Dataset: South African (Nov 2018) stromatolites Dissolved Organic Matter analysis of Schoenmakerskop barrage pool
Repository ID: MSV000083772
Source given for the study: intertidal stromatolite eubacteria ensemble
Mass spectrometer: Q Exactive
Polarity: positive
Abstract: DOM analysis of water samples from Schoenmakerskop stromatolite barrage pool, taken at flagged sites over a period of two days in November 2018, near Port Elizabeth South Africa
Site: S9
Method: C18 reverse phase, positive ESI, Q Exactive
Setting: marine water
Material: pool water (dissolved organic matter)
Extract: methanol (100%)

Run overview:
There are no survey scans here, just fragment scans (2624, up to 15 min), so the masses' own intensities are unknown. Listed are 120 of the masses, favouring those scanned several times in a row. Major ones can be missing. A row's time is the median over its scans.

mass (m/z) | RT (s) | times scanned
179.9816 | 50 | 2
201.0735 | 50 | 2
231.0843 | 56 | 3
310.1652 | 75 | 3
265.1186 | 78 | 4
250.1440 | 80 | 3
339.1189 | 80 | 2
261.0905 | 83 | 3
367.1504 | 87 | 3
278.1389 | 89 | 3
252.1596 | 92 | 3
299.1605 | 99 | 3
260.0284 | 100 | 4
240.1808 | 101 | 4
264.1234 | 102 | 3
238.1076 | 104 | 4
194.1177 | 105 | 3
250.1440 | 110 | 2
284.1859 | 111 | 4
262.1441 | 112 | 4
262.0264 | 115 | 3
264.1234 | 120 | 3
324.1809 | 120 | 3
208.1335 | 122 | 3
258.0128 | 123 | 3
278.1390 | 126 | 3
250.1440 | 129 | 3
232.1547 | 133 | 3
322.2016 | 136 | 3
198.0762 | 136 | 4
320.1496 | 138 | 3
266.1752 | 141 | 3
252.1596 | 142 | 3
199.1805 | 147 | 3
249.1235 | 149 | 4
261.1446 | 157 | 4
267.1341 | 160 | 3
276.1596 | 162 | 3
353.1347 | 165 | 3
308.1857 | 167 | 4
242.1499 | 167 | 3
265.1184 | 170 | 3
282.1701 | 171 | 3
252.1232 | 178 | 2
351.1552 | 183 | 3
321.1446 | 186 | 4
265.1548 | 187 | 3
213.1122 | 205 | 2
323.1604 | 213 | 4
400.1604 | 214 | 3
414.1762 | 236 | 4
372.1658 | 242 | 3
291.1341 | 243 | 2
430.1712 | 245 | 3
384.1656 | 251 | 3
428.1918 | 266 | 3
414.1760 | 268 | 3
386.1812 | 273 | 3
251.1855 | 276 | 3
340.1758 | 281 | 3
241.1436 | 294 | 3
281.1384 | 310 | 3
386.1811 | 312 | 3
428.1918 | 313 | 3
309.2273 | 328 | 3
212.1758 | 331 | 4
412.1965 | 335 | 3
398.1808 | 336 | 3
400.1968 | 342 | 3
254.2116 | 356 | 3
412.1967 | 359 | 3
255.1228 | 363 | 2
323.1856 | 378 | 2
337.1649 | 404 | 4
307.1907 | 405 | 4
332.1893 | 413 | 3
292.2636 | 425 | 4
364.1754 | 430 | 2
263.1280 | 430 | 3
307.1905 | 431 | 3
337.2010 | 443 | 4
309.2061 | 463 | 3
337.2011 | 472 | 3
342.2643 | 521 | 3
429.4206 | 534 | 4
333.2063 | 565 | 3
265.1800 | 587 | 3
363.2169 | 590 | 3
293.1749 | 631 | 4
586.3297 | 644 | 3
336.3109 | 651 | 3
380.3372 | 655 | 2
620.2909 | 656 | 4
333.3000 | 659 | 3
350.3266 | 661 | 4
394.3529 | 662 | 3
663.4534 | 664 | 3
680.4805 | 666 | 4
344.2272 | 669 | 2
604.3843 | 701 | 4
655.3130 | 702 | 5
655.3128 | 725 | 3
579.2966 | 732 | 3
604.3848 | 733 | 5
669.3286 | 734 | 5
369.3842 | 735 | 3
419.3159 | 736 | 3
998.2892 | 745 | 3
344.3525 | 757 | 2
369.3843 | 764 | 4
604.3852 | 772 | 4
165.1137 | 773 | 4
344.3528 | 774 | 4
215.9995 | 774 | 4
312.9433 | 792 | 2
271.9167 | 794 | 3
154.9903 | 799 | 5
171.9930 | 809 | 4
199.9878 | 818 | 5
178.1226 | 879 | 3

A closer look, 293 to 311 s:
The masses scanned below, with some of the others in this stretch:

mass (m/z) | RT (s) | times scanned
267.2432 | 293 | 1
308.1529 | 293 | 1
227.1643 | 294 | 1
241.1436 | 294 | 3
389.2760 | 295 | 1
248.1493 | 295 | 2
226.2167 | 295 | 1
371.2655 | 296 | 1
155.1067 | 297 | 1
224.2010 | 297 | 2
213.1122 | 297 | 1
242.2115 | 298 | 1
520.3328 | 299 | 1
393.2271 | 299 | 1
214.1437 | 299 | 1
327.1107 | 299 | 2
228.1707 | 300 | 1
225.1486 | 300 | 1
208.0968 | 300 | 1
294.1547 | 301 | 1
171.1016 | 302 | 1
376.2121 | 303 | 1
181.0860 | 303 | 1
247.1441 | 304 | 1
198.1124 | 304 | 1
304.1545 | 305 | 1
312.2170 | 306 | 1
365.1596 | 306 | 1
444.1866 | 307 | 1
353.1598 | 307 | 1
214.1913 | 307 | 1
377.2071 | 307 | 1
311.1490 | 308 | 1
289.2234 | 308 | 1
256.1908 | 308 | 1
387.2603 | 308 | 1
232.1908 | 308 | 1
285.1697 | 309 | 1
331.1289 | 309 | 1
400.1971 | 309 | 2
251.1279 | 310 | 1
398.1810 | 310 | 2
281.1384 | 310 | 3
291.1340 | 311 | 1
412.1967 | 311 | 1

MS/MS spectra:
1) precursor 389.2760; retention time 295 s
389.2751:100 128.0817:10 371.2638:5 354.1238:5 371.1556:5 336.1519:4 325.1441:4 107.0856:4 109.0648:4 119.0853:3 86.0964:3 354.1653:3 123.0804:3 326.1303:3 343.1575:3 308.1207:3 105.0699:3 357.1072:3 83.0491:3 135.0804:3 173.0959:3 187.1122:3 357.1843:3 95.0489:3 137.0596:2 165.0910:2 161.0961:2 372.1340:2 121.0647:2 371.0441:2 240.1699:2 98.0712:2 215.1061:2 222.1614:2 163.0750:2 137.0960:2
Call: Low-mass fragments fit 137.0960 C9H13O+, 135.0804 C9H11O+, 128.0817 C5H10N3O+, 123.0804 C8H11O+, 121.0647 C8H9O+, 119.0853 C9H11+, 109.0648 C7H9O+, 107.0856 C8H11+, 105.0699 C8H9+, 98.0712 C4H8N3+, 95.0489 C6H7O+, 86.0964 C5H12N+, 83.0491 C5H7O+. Often a marker: 86.0964 (leucine or isoleucine immonium); isomers are possible.

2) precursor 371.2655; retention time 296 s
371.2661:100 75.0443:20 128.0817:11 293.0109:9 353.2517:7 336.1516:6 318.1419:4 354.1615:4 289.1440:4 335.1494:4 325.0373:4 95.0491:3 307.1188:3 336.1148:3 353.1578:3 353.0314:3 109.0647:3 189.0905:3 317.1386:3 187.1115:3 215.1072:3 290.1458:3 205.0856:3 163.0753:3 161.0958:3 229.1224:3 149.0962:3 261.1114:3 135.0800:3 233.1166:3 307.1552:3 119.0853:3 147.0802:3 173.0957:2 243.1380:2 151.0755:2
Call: Low-mass fragments fit 151.0755 C9H11O2+, 149.0962 C10H13O+, 135.0800 C9H11O+, 128.0817 C5H10N3O+, 119.0853 C9H11+, 109.0647 C7H9O+, 95.0491 C6H7O+, 75.0443 C3H7O2+.

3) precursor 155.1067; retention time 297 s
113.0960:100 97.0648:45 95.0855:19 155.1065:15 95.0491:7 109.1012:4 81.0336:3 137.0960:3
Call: The ion is C9H15O2+. Possibly formed in the source.
Assigned peaks: 155.1065: precursor | 113.0960: C7H13O+ loss of C2H2O | 109.1012: C8H13+ loss of CH2O2 | 97.0648: C6H9O+ loss of C3H6O | 95.0855: C7H11+ loss of C2H4O2 | 95.0491: C6H7O+ loss of C3H8O

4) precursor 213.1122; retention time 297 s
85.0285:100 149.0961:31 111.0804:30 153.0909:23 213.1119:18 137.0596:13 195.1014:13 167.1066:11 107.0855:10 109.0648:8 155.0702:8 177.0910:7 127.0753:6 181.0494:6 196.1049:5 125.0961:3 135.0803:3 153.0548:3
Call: The ion is C11H17O4+.
Assigned peaks: 213.1119: precursor | 195.1014: C11H15O3+ loss of H2O | 177.0910: C11H13O2+ loss of 2 H2O | 167.1066: C10H15O2+ loss of CH2O2 | 155.0702: C8H11O3+ loss of C3H6O | 153.0909: C9H13O2+ loss of C2H4O2 | 149.0961: C10H13O+ loss of CH2O2 + H2O | 137.0596: C8H9O2+ loss of C3H8O2 | 127.0753: C7H11O2+ loss of C4H6O2 | 111.0804: C7H11O+ | 109.0648: C7H9O+ | 107.0855: C8H11+ | 85.0285: C4H5O2+

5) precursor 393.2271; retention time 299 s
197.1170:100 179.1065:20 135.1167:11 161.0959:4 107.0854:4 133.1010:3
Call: The ion is C22H33O6+.
Assigned peaks: 197.1170: C11H17O3+ | 179.1065: C11H15O2+ | 135.1167: C10H15+

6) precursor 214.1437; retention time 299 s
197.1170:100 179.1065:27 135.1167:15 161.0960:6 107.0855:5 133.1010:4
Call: [M+NH4]+ of C11H16O3, probably Loliolide, CC1(C)CC(O)CC2(C)OC(=O)C=C12.
Assigned peaks: 197.1170: C11H17O3+ loss of NH3 | 179.1065: C11H15O2+ loss of H2O + NH3 | 161.0960: C11H13O+ loss of 2 H2O + NH3 | 135.1167: C10H15+ loss of CH5NO3 | 133.1010: C10H13+ | 107.0855: C8H11+
Ranked candidates for C11H16O3 [M+NH4]+: Loliolide, CC1(C)CC(O)CC2(C)OC(=O)C=C12: 77% | 8-hydroxy-5,5-dimethyl-4-oxatricyclo[5.2.1.02,6]decan-3-one, CC1(C)OC(=O)C2C3CC(O)C(C3)C21: 7% | not listed: 16%

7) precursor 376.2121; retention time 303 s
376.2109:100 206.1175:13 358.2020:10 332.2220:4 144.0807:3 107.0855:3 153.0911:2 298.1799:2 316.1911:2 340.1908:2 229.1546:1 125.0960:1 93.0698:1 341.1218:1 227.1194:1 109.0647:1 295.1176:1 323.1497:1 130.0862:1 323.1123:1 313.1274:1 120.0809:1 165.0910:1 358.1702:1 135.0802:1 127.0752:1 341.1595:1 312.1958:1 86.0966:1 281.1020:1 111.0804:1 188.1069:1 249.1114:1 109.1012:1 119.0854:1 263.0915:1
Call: C21H30NO5+; most likely C21H29NO5 as [M+H]+. No structure assigned.
Assigned peaks: 376.2109: precursor | 358.2020: C21H28NO4+ loss of H2O | 340.1908: C21H26NO3+ loss of 2 H2O | 332.2220: C20H30NO3+ loss of CO2 | 316.1911: C19H26NO3+ loss of C2H4O2 | 312.1958: C20H26NO2+ loss of CH2O2 + H2O | 298.1799: C19H24NO2+ loss of C2H6O3 | 263.0915: C14H15O5+ | 249.1114: C14H17O4+ | 206.1175: C12H16NO2+ | 188.1069: C12H14NO+ | 165.0910: C10H13O2+ | 153.0911: C9H13O2+ | 144.0807: C10H10N+ | 135.0802: C9H11O+ | 130.0862: C6H12NO2+ | 127.0752: C7H11O2+ | 125.0960: C8H13O+ | 120.0809: C8H10N+ | 119.0854: C9H11+ | 111.0804: C7H11O+ | 109.1012: C8H13+ | 109.0647: C7H9O+ | 107.0855: C8H11+ | 93.0698: C7H9+ | 86.0966: C5H12N+

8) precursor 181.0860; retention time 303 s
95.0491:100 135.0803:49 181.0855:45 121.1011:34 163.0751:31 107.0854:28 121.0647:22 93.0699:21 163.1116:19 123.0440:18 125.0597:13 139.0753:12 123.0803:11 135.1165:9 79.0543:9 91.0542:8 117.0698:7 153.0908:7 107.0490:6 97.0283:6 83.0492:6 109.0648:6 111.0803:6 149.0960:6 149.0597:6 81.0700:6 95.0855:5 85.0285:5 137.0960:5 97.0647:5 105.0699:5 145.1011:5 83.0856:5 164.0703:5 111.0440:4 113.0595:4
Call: The ion is C10H13O3+.
Assigned peaks: 181.0855: precursor | 163.0751: C10H11O2+ loss of H2O | 153.0908: C9H13O2+ loss of CO | 149.0597: C9H9O2+ loss of CH4O | 139.0753: C8H11O2+ loss of C2H2O | 137.0960: C9H13O+ loss of CO2 | 135.0803: C9H11O+ loss of CH2O2 | 125.0597: C7H9O2+ loss of C3H4O | 123.0803: C8H11O+ loss of C2H2O2 | 123.0440: C7H7O2+ loss of C3H6O | 121.0647: C8H9O+ loss of C2H4O2 | 117.0698: C9H9+ loss of CH2O2 + H2O | 113.0595: C6H9O2+ loss of C4H4O | 111.0803: C7H11O+ loss of C3H2O2 | 111.0440: C6H7O2+ loss of C4H6O | 109.0648: C7H9O+ loss of C3H4O2 | 107.0854: C8H11+ loss of C2H2O3 | 107.0490: C7H7O+ loss of C3H6O2 | 105.0699: C8H9+ loss of C2H4O3 | 97.0647: C6H9O+ loss of C4H4O2 | 97.0283: C5H5O2+ loss of C5H8O | 95.0855: C7H11+ loss of C3H2O3 | 95.0491: C6H7O+ loss of C4H6O2 | 93.0699: C7H9+ loss of C3H4O3 | 91.0542: C7H7+ loss of C3H6O3 | 85.0285: C4H5O2+ loss of C6H8O | 83.0856: C6H11+ loss of C4H2O3 | 83.0492: C5H7O+ loss of C5H6O2 | 81.0700: C6H9+ | 79.0543: C6H7+

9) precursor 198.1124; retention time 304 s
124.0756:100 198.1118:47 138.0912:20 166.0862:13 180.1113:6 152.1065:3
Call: C10H16NO3+; most likely C10H15NO3 as [M+H]+. No structure assigned.
Assigned peaks: 198.1118: precursor | 166.0862: C9H12NO2+ loss of CH4O | 138.0912: C8H12NO+ loss of C2H4O2 | 124.0756: C7H10NO+ loss of C3H6O2

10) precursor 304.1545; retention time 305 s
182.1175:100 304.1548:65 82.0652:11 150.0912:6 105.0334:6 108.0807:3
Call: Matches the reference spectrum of Cocaine. Formula C17H21NO4, ion [M+H]+, structure COC(=O)C1C(OC(=O)c2ccccc2)CC2CCC1N2C. Compound class: Benzenoids / Benzene and substituted derivatives.
Assigned peaks: 304.1548: precursor | 182.1175: C10H16NO2+ | 150.0912: C9H12NO+ | 108.0807: C7H10N+ | 105.0334: C7H5O+ benzoyl | 82.0652: C5H8N+

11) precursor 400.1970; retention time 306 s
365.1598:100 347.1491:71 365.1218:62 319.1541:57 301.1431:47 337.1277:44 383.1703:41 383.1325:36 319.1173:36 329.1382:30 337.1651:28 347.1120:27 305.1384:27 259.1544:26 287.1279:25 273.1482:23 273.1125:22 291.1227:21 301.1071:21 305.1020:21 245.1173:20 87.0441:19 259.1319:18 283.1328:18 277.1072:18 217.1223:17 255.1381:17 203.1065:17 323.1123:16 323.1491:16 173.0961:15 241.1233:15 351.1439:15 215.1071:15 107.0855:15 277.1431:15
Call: C19H30NO8+; most likely C19H26O8 as [M+NH4]+. No structure assigned.
Assigned peaks: 383.1703: C19H27O8+ loss of NH3 | 365.1598: C19H25O7+ loss of H2O + NH3 | 351.1439: C18H23O7+ | 347.1491: C19H23O6+ loss of 2 H2O + NH3 | 337.1651: C18H25O6+ loss of CH5NO2 | 337.1277: C17H21O7+ | 329.1382: C19H21O5+ | 323.1491: C17H23O6+ loss of C2H7NO2 | 323.1123: C16H19O7+ | 319.1541: C18H23O5+ | 319.1173: C17H19O6+ | 305.1384: C17H21O5+ | 305.1020: C16H17O6+ | 301.1431: C18H21O4+ | 301.1071: C17H17O5+ | 291.1227: C16H19O5+ | 287.1279: C17H19O4+ | 283.1328: C18H19O3+ | 277.1431: C16H21O4+ | 273.1482: C17H21O3+ | 273.1125: C16H17O4+ | 259.1544: C13H23O5+ | 259.1319: C16H19O3+ | 255.1381: C17H19O2+ | 217.1223: C14H17O2+ | 215.1071: C14H15O2+ | 203.1065: C13H15O2+ | 173.0961: C12H13O+ | 107.0855: C8H11+ | 87.0441: C4H7O2+

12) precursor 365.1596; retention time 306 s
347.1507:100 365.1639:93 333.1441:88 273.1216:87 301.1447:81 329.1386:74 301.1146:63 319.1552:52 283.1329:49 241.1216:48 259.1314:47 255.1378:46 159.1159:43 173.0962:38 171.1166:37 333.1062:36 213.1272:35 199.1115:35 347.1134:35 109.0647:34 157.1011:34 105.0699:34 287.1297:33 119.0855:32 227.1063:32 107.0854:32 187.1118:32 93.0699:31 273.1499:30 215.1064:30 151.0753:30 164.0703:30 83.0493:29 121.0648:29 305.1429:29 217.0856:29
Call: Comes out with scan 11, and together they fit one molecule, C19H26O8, as [M+NH4]+ there and [M+H-H2O]+ here. That would make the ion C19H25O7+.
Assigned peaks: 329.1386: C19H21O5+ loss of 2 H2O | 283.1329: C18H19O3+ | 255.1378: C17H19O2+ | 241.1216: C16H17O2+ | 227.1063: C15H15O2+ | 217.0856: C13H13O3+ | 215.1064: C14H15O2+ | 213.1272: C15H17O+ | 199.1115: C14H15O+ | 187.1118: C13H15O+ | 173.0962: C12H13O+ | 171.1166: C13H15+ | 159.1159: C12H15+ | 157.1011: C12H13+ | 151.0753: C9H11O2+ | 121.0648: C8H9O+ | 119.0855: C9H11+ | 109.0647: C7H9O+ | 107.0854: C8H11+ | 105.0699: C8H9+ | 93.0699: C7H9+ | 83.0493: C5H7O+

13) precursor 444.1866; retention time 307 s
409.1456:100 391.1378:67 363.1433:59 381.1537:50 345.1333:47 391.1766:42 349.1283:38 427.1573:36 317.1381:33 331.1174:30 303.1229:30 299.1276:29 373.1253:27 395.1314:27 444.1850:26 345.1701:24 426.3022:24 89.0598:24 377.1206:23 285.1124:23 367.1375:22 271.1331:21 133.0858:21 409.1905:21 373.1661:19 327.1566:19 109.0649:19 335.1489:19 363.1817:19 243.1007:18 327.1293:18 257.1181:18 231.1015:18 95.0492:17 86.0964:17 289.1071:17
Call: C20H30NO10+; most likely C20H26O10 as [M+NH4]+. No structure assigned.
Assigned peaks: 444.1850: precursor | 391.1378: C20H23O8+ loss of 2 H2O + NH3 | 381.1537: C19H25O8+ loss of CH5NO2 | 367.1375: C18H23O8+ loss of C2H7NO2 | 363.1433: C19H23O7+ | 349.1283: C18H21O7+ | 345.1333: C19H21O6+ | 335.1489: C18H23O6+ | 331.1174: C18H19O6+ | 327.1293: C12H23O10+ | 317.1381: C18H21O5+ | 303.1229: C17H19O5+ | 299.1276: C18H19O4+ | 285.1124: C17H17O4+ | 271.1331: C17H19O3+ | 243.1007: C15H15O3+ | 231.1015: C14H15O3+ | 133.0858: C6H13O3+ | 109.0649: C7H9O+ | 95.0492: C6H7O+ | 89.0598: C4H9O2+

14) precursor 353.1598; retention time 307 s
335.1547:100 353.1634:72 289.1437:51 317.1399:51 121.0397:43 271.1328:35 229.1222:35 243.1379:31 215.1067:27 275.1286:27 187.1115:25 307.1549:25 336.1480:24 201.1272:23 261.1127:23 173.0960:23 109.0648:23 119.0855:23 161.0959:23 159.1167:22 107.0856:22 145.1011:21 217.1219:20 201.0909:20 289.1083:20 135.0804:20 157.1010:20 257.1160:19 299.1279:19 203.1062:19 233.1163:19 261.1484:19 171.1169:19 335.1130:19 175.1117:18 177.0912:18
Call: Neutral losses: CH2O2 to 307.1549, 3 H2O to 299.1279, CH2O2 + H2O to 289.1437, C6H12O6 to 173.0960. Low-mass fragments fit 171.1169 C13H15+, 159.1167 C12H15+, 157.1010 C12H13+, 145.1011 C11H13+, 135.0804 C9H11O+, 119.0855 C9H11+, 109.0648 C7H9O+, 107.0856 C8H11+.

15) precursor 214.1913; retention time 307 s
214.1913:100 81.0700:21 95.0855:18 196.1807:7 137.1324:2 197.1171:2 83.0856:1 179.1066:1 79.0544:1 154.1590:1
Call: C11H24N3O+; most likely C11H23N3O as [M+H]+. No structure assigned.
Assigned peaks: 214.1913: precursor | 196.1807: C11H22N3+ loss of H2O | 137.1324: C10H17+ loss of CH7N3O | 95.0855: C7H11+ | 83.0856: C6H11+ | 81.0700: C6H9+ | 79.0544: C6H7+
Ranked candidates for C11H23N3O [M+H]+: CCCCC(O)CC=CCCNC(=N)N (in silico): 8% | NC(N)=NCCCC(O)C1CCCCC1 (in silico): 3% | not listed: 89%

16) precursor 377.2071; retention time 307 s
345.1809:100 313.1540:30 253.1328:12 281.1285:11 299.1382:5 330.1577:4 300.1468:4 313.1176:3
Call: C20H29N2O5+; most likely C20H28N2O5 as [M+H]+. No structure assigned.
Assigned peaks: 345.1809: C19H25N2O4+ loss of CH4O | 313.1540: C18H21N2O3+ | 299.1382: C17H19N2O3+ | 281.1285: C17H17N2O2+

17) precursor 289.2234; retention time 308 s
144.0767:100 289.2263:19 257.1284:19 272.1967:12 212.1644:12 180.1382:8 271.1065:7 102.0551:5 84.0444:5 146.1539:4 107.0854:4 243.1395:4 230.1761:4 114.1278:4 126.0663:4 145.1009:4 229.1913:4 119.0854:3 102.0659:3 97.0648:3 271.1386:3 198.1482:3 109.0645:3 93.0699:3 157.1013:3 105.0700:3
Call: Best ion formula, uncertain: C13H29N4O3+.
Assigned peaks: 289.2263: precursor | 272.1967: C13H26N3O3+ loss of NH3 | 212.1644: C12H22NO2+ loss of CH7N3O | 180.1382: C11H18NO+ | 146.1539: C8H20NO+ | 144.0767: C5H10N3O2+ | 114.1278: C7H16N+ | 107.0854: C8H11+ | 102.0551: C4H8NO2+ | 84.0444: C4H6NO+

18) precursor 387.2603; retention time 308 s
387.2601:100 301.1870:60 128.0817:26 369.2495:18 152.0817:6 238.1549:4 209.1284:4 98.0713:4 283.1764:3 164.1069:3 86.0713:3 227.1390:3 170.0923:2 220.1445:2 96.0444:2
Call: C18H35N4O5+; most likely C18H34N4O5 as [M+H]+. No structure assigned.
Assigned peaks: 387.2601: precursor | 369.2495: C18H33N4O4+ loss of H2O | 301.1870: C13H25N4O4+ loss of C5H10O | 283.1764: C13H23N4O3+ | 238.1549: C12H20N3O2+ | 227.1390: C11H19N2O3+ | 209.1284: C11H17N2O2+ | 164.1069: C10H14NO+ | 152.0817: C7H10N3O+ | 128.0817: C5H10N3O+ | 98.0713: C4H8N3+ | 86.0713: C3H8N3+

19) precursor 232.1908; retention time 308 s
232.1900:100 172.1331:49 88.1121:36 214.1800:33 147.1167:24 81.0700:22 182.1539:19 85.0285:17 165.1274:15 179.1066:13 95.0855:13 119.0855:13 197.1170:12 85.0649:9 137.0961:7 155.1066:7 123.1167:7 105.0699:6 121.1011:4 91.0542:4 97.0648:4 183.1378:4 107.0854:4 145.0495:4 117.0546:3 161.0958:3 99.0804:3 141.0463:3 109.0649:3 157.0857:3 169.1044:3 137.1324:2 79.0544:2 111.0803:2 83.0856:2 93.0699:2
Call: The ion is C12H26NO3+.
Assigned peaks: 232.1900: precursor | 214.1800: C12H24NO2+ loss of H2O | 183.1378: C11H19O2+ | 182.1539: C11H20NO+ | 172.1331: C9H18NO2+ loss of C3H8O | 165.1274: C11H17O+ | 155.1066: C9H15O2+ | 147.1167: C11H15+ | 137.1324: C10H17+ | 137.0961: C9H13O+ | 123.1167: C9H15+ | 121.1011: C9H13+ | 119.0855: C9H11+ | 117.0546: C5H9O3+ | 111.0803: C7H11O+ | 109.0649: C7H9O+ | 107.0854: C8H11+ | 105.0699: C8H9+ | 99.0804: C6H11O+ | 97.0648: C6H9O+ | 95.0855: C7H11+ | 93.0699: C7H9+ | 91.0542: C7H7+ | 88.1121: C5H14N+ | 85.0649: C5H9O+ | 85.0285: C4H5O2+ | 83.0856: C6H11+ | 81.0700: C6H9+ | 79.0544: C6H7+

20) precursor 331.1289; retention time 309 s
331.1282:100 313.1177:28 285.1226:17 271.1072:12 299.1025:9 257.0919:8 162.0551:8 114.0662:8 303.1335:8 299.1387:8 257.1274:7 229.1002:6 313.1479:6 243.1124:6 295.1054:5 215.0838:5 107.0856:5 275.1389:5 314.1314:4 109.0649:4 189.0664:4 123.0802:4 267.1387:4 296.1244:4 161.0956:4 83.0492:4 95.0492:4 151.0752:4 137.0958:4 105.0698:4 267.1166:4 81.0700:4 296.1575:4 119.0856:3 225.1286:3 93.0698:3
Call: Best ion formula, uncertain: C17H19N2O5+.
Assigned peaks: 331.1282: precursor | 313.1177: C17H17N2O4+ loss of H2O | 303.1335: C16H19N2O4+ loss of CO | 299.1025: C16H15N2O4+ loss of CH4O | 285.1226: C16H17N2O3+ loss of CH2O2 | 275.1389: C15H19N2O3+ loss of C2O2 | 271.1072: C15H15N2O3+ loss of C2H4O2 | 257.0919: C14H13N2O3+ loss of C3H6O2 | 243.1124: C14H15N2O2+ loss of C3H4O3 | 189.0664: C10H9N2O2+ | 162.0551: C9H8NO2+ | 161.0956: C11H13O+ | 151.0752: C9H11O2+ | 137.0958: C9H13O+ | 123.0802: C8H11O+ | 119.0856: C9H11+ | 109.0649: C7H9O+ | 107.0856: C8H11+ | 105.0698: C8H9+ | 95.0492: C6H7O+ | 93.0698: C7H9+ | 83.0492: C5H7O+ | 81.0700: C6H9+

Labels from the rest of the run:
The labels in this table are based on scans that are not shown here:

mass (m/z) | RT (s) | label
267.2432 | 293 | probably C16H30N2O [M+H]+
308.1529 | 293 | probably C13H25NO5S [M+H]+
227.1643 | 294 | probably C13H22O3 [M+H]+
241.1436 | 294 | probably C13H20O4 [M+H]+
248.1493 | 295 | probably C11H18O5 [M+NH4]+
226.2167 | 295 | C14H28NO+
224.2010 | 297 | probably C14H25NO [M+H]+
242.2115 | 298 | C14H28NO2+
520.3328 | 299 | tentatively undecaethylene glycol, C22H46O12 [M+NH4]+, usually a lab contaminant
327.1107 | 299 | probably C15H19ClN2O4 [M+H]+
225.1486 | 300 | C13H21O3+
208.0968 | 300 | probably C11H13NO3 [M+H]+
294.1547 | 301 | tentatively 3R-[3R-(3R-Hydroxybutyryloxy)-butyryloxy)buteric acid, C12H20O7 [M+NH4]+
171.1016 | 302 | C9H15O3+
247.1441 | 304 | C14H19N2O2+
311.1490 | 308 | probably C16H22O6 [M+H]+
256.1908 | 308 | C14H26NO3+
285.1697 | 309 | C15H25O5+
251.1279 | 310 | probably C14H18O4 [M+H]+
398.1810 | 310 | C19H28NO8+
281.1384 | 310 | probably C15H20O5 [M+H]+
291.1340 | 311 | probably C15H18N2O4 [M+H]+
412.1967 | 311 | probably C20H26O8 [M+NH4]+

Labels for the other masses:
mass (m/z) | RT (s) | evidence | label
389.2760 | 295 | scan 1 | unassigned
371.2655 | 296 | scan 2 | unassigned
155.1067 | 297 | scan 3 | C9H15O2+
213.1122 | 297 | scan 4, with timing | probably [M+H-H2O]+ of the molecule that gives 248.1493 (C11H18O5)
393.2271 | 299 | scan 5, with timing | probably [2M+H]+ of the molecule that gives 214.1437 (likely Loliolide)
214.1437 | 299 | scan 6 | likely Loliolide, C11H16O3 [M+NH4]+
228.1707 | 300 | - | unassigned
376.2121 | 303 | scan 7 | probably C21H29NO5 [M+H]+
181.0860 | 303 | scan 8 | C10H13O3+
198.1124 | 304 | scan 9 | probably C10H15NO3 [M+H]+
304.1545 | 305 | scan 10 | putatively Cocaine, C17H21NO4 [M+H]+
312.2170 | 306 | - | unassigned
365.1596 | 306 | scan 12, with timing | probably [M+H-H2O]+ of the molecule that gives 400.1971 (C19H26O8)
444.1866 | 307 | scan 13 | probably C20H26O10 [M+NH4]+
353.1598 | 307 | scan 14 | unassigned
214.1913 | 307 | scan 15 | probably C11H23N3O [M+H]+
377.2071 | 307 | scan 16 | probably C20H28N2O5 [M+H]+
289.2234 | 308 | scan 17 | tentatively C13H29N4O3+
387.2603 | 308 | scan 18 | probably C18H34N4O5 [M+H]+
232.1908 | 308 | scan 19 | C12H26NO3+
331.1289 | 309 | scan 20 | tentatively C17H19N2O5+
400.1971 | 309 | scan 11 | probably C19H26O8 [M+NH4]+

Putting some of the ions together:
- At 295 s, 2 masses probably come from one molecule, C11H18O5: 248.1493 [M+NH4]+ and 213.1122 [M+H-H2O]+.
- At 299 s, 2 masses probably come from one molecule, likely Loliolide (C11H16O3): 214.1437 [M+NH4]+ and 393.2271 [2M+H]+.
- At 309 s, 2 masses probably come from one molecule, C19H26O8: 400.1971 [M+NH4]+ and 365.1596 [M+H-H2O]+.